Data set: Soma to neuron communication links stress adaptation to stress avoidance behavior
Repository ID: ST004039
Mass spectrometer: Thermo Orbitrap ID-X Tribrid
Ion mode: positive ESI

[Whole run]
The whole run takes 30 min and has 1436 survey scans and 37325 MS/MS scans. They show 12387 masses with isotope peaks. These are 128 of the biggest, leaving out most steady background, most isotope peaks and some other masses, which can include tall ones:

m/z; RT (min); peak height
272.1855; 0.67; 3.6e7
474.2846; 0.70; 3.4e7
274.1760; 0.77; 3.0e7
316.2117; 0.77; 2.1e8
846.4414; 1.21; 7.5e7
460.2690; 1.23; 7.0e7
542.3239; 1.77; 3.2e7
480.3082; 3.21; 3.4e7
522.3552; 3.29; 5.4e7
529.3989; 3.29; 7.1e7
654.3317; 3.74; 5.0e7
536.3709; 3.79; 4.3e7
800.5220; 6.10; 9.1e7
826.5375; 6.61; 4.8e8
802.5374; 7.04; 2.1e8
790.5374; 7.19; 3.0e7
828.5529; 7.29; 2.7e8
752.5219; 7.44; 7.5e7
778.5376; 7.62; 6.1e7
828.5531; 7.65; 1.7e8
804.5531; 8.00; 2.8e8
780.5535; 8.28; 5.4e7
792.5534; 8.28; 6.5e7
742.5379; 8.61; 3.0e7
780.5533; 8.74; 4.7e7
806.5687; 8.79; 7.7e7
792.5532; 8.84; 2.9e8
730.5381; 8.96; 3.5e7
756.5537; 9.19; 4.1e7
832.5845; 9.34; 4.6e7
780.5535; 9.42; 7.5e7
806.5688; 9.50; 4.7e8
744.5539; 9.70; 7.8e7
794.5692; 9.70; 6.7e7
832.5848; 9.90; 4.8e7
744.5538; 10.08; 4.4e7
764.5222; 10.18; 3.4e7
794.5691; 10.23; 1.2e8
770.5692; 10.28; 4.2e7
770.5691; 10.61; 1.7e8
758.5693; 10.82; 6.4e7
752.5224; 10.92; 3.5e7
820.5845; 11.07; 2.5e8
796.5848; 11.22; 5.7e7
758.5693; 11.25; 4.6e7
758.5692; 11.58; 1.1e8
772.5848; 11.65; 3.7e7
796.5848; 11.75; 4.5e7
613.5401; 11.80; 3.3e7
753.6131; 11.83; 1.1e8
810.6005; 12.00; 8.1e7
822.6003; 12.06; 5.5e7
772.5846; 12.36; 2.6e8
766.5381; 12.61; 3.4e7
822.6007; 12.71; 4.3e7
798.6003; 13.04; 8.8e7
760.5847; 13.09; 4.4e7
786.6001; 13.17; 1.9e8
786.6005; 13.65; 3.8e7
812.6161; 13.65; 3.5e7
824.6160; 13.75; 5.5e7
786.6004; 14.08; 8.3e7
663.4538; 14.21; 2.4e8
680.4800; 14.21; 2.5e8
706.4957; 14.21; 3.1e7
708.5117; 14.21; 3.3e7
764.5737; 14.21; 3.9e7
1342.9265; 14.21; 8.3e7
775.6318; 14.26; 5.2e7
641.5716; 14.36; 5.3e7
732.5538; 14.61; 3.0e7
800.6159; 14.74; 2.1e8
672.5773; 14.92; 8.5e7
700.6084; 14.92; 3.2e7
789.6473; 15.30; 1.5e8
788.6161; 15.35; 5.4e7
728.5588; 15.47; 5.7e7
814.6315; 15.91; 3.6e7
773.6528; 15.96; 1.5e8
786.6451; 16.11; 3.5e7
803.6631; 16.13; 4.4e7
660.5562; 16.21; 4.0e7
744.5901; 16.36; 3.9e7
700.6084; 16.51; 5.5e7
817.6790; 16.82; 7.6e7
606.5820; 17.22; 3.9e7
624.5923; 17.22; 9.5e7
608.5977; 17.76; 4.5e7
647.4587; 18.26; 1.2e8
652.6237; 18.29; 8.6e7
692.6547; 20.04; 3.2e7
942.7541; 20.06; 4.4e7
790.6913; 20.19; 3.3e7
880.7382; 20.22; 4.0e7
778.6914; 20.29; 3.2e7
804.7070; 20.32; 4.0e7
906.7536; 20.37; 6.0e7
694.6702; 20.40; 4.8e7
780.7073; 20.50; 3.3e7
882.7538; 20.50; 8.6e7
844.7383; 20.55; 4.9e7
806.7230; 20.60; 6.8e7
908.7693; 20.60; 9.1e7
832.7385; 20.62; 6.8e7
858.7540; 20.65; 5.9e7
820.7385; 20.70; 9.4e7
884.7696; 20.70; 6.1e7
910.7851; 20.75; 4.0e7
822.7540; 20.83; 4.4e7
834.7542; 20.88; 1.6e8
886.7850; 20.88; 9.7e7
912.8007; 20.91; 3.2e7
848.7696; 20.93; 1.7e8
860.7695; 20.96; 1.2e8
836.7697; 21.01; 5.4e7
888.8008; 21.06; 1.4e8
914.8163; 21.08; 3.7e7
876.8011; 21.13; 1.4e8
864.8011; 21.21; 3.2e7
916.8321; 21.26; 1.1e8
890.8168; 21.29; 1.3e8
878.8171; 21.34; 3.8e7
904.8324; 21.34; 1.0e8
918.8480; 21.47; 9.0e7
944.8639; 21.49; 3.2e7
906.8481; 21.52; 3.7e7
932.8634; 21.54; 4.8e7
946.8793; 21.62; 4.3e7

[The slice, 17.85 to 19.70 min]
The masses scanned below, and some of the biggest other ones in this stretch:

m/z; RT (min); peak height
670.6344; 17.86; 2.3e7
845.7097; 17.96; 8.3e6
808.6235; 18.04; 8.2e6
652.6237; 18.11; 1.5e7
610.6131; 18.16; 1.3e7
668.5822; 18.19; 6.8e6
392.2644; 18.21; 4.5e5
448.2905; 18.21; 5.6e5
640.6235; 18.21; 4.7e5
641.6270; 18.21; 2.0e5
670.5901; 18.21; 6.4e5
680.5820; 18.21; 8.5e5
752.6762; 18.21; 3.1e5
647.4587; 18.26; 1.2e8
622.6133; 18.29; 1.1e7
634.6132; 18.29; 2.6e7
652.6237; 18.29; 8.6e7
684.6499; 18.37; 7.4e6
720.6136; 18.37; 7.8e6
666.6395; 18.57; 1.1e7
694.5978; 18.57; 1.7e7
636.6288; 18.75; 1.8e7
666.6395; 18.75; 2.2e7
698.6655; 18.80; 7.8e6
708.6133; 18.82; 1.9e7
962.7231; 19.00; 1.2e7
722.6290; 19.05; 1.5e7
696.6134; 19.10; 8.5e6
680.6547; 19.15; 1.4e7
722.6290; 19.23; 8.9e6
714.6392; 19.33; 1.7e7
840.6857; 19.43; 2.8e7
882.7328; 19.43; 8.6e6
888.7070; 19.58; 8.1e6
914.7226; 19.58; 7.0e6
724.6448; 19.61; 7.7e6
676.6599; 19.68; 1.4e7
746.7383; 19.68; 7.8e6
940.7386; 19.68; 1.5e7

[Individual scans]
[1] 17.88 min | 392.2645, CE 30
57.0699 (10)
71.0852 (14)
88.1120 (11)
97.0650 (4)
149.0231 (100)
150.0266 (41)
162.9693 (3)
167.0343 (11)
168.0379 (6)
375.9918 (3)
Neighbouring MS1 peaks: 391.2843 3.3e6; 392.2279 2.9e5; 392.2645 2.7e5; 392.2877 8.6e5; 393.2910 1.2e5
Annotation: Tentative composition C19H38NO7+. Another ion of the same compound would help confirm this. The spectrum may be mixed.
Annotated peaks: 167.0343 C8H7O4+; 149.0231 C8H5O3+; 97.0650 C6H9O+; 88.1120 C5H14N+; 71.0852 C5H11+; 57.0699 C4H9+

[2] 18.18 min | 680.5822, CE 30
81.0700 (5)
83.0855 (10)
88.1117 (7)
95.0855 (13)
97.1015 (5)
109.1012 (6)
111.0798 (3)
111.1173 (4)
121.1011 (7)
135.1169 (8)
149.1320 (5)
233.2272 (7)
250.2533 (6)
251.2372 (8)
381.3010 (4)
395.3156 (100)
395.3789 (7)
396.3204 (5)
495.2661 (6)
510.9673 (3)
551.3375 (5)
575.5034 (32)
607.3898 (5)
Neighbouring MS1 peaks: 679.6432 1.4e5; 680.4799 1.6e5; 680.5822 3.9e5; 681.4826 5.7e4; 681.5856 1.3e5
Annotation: Tentative composition C41H78NO6+.
Annotated peaks: 575.5034 C37H67O4+; 395.3156 C24H43O4+; 251.2372 C17H31O+; 250.2533 C17H32N+; 149.1320 C11H17+; 135.1169 C10H15+; 121.1011 C9H13+; 109.1012 C8H13+; 97.1015 C7H13+; 95.0855 C7H11+; 83.0855 C6H11+; 81.0700 C6H9+

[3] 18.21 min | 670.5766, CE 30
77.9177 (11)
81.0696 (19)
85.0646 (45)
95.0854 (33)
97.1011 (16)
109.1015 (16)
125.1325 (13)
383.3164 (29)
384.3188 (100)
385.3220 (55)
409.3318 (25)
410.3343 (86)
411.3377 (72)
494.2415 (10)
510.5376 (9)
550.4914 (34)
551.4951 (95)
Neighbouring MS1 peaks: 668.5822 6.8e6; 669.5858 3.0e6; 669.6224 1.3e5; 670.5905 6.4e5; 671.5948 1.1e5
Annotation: Tentative composition C40H78NO6+. The selected precursor is its M+2 isotope peak.

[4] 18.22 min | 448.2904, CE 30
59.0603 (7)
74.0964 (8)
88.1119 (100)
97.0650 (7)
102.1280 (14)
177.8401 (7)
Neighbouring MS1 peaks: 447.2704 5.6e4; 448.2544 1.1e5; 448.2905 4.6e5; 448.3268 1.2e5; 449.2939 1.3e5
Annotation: Candidate ion formulas, none certain: C22H42NO8+, score 0.83. Fragments with one fitting formula: 102.1280 C6H16N+, 97.0650 C6H9O+, 88.1119 C5H14N+, 74.0964 C4H12N+.

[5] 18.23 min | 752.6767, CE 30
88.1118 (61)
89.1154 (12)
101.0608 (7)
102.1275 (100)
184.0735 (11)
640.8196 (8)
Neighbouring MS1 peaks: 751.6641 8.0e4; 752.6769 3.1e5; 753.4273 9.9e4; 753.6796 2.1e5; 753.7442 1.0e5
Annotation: Tentative composition C46H90NO6+.

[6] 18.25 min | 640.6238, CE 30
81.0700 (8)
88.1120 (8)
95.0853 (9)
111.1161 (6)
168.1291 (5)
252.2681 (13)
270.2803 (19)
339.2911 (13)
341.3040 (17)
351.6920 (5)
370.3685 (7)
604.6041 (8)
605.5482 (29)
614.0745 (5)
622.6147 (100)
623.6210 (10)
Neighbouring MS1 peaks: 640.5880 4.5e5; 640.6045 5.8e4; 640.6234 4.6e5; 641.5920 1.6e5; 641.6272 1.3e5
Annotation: Composition C40H82NO4+; not identified further. The spectrum may be mixed.

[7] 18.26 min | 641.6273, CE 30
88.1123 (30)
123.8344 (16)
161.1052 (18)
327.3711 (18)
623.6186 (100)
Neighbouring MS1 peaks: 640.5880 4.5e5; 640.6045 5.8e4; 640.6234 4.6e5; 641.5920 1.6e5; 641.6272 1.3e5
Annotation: Probably Cer 40:0;O3, C40H81NO4, as [M+H]+. The selected precursor is its M+1 isotope peak. The spectrum may be mixed.

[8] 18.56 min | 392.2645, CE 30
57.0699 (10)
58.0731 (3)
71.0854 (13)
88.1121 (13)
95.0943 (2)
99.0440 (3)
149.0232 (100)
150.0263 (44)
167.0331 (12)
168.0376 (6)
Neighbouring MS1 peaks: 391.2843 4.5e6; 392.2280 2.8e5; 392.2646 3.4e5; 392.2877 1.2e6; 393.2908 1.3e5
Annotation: Tentative composition C19H38NO7+. Another ion of the same compound would help confirm this. The spectrum may be mixed.
Annotated peaks: 167.0331 C8H7O4+; 149.0232 C8H5O3+; 88.1121 C5H14N+; 71.0854 C5H11+; 57.0699 C4H9+

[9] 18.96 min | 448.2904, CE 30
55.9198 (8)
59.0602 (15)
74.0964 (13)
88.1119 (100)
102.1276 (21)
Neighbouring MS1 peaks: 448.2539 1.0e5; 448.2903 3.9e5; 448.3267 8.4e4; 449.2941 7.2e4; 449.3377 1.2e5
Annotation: Fragments with one fitting formula: 102.1276 C6H16N+, 88.1119 C5H14N+, 74.0964 C4H12N+, 59.0602 C2H7N2+.

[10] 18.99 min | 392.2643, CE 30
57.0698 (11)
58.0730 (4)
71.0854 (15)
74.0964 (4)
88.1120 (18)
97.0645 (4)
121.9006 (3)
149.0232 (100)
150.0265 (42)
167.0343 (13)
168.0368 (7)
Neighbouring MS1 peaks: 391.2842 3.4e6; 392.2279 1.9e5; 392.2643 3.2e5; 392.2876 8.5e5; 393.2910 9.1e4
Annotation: Tentative composition C19H38NO7+. Another ion of the same compound would help confirm this. The spectrum may be mixed.
Annotated peaks: 167.0343 C8H7O4+; 149.0232 C8H5O3+; 88.1120 C5H14N+; 74.0964 C4H12N+; 71.0854 C5H11+; 57.0698 C4H9+

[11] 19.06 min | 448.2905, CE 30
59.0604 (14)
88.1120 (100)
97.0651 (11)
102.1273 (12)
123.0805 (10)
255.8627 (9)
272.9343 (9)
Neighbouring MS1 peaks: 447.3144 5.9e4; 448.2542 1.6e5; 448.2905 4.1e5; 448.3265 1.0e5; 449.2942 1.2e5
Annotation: Fragments with one fitting formula: 123.0805 C8H11O+, 102.1273 C6H16N+, 88.1120 C5H14N+, 59.0604 C2H7N2+.

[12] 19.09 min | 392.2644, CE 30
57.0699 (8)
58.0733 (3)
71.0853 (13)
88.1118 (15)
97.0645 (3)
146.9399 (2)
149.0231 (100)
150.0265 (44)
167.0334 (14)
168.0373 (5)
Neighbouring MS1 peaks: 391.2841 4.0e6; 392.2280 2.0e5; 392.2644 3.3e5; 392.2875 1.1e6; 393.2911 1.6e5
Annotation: Tentative composition C19H38NO7+. Another ion of the same compound would help confirm this. The spectrum may be mixed.
Annotated peaks: 167.0334 C8H7O4+; 149.0231 C8H5O3+; 88.1118 C5H14N+; 71.0853 C5H11+; 57.0699 C4H9+

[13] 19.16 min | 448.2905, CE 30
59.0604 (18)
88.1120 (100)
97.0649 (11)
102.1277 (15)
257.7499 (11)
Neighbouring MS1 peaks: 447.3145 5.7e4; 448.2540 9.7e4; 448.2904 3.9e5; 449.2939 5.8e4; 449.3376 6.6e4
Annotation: Fragments with one fitting formula: 102.1277 C6H16N+, 97.0649 C6H9O+, 88.1120 C5H14N+, 59.0604 C2H7N2+.

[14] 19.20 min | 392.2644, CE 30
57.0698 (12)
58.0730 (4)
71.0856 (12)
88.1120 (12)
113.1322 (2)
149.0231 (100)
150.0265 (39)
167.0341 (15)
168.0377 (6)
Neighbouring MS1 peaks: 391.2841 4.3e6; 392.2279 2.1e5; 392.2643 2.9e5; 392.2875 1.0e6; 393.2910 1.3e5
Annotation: Tentative composition C19H38NO7+. Another ion of the same compound would help confirm this. The spectrum may be mixed.
Annotated peaks: 167.0341 C8H7O4+; 149.0231 C8H5O3+; 88.1120 C5H14N+; 71.0856 C5H11+; 57.0698 C4H9+

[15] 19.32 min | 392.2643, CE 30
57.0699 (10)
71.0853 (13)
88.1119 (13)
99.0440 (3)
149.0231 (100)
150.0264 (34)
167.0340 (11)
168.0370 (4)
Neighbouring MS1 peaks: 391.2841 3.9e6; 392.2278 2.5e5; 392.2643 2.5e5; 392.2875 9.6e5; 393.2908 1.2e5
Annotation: Tentative composition C19H38NO7+. Another ion of the same compound would help confirm this. The spectrum may be mixed.
Annotated peaks: 167.0340 C8H7O4+; 149.0231 C8H5O3+; 88.1119 C5H14N+; 71.0853 C5H11+; 57.0699 C4H9+

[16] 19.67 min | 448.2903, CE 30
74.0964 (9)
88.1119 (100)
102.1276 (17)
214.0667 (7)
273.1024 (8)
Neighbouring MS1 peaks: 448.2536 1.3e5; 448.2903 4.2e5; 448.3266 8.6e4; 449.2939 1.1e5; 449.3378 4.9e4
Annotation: Fragments with one fitting formula: 102.1276 C6H16N+, 88.1119 C5H14N+, 74.0964 C4H12N+.

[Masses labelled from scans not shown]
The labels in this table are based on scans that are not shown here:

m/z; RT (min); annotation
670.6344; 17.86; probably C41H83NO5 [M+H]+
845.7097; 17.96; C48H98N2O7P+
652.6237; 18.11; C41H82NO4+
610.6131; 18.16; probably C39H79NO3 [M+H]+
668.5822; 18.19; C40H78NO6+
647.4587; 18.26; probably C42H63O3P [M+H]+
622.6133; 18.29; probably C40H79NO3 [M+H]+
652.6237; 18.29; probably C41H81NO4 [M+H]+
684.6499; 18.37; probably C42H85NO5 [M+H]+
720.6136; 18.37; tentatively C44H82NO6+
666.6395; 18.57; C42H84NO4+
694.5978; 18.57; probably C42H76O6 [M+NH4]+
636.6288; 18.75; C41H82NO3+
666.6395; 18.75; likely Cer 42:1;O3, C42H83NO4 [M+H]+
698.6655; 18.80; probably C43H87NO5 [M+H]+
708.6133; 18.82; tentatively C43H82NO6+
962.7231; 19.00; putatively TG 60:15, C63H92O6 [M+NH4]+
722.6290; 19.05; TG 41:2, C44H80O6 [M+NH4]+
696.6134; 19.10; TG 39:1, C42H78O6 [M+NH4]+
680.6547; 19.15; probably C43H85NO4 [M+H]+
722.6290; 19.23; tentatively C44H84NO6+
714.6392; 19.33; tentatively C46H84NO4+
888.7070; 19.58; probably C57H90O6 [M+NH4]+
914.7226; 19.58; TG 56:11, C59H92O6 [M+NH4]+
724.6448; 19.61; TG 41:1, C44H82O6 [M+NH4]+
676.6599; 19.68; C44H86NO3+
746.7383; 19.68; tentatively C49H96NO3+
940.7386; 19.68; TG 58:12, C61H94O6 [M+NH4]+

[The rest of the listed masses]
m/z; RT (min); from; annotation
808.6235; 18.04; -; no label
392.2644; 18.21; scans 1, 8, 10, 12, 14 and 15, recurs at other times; tentatively C19H38NO7+ (the spectrum may be mixed) (perhaps background, or a peak's tail)
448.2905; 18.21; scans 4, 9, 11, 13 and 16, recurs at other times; no label (perhaps background, or a peak's tail)
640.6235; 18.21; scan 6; probably C40H82NO4+ (the spectrum may be mixed)
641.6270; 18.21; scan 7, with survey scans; probably an isotope peak of 640.6235
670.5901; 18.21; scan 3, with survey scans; probably an isotope peak of 668.5822
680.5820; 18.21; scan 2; tentatively C41H78NO6+
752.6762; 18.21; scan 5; tentatively C46H90NO6+
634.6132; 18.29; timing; probably [M+H-H2O]+ of the molecule that gives 652.6237 (C41H81NO4)
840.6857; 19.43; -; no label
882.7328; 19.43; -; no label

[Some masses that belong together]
- At 18.29 min, 2 masses probably come from one molecule, C41H81NO4: 652.6237 [M+H]+ and 634.6132 [M+H-H2O]+.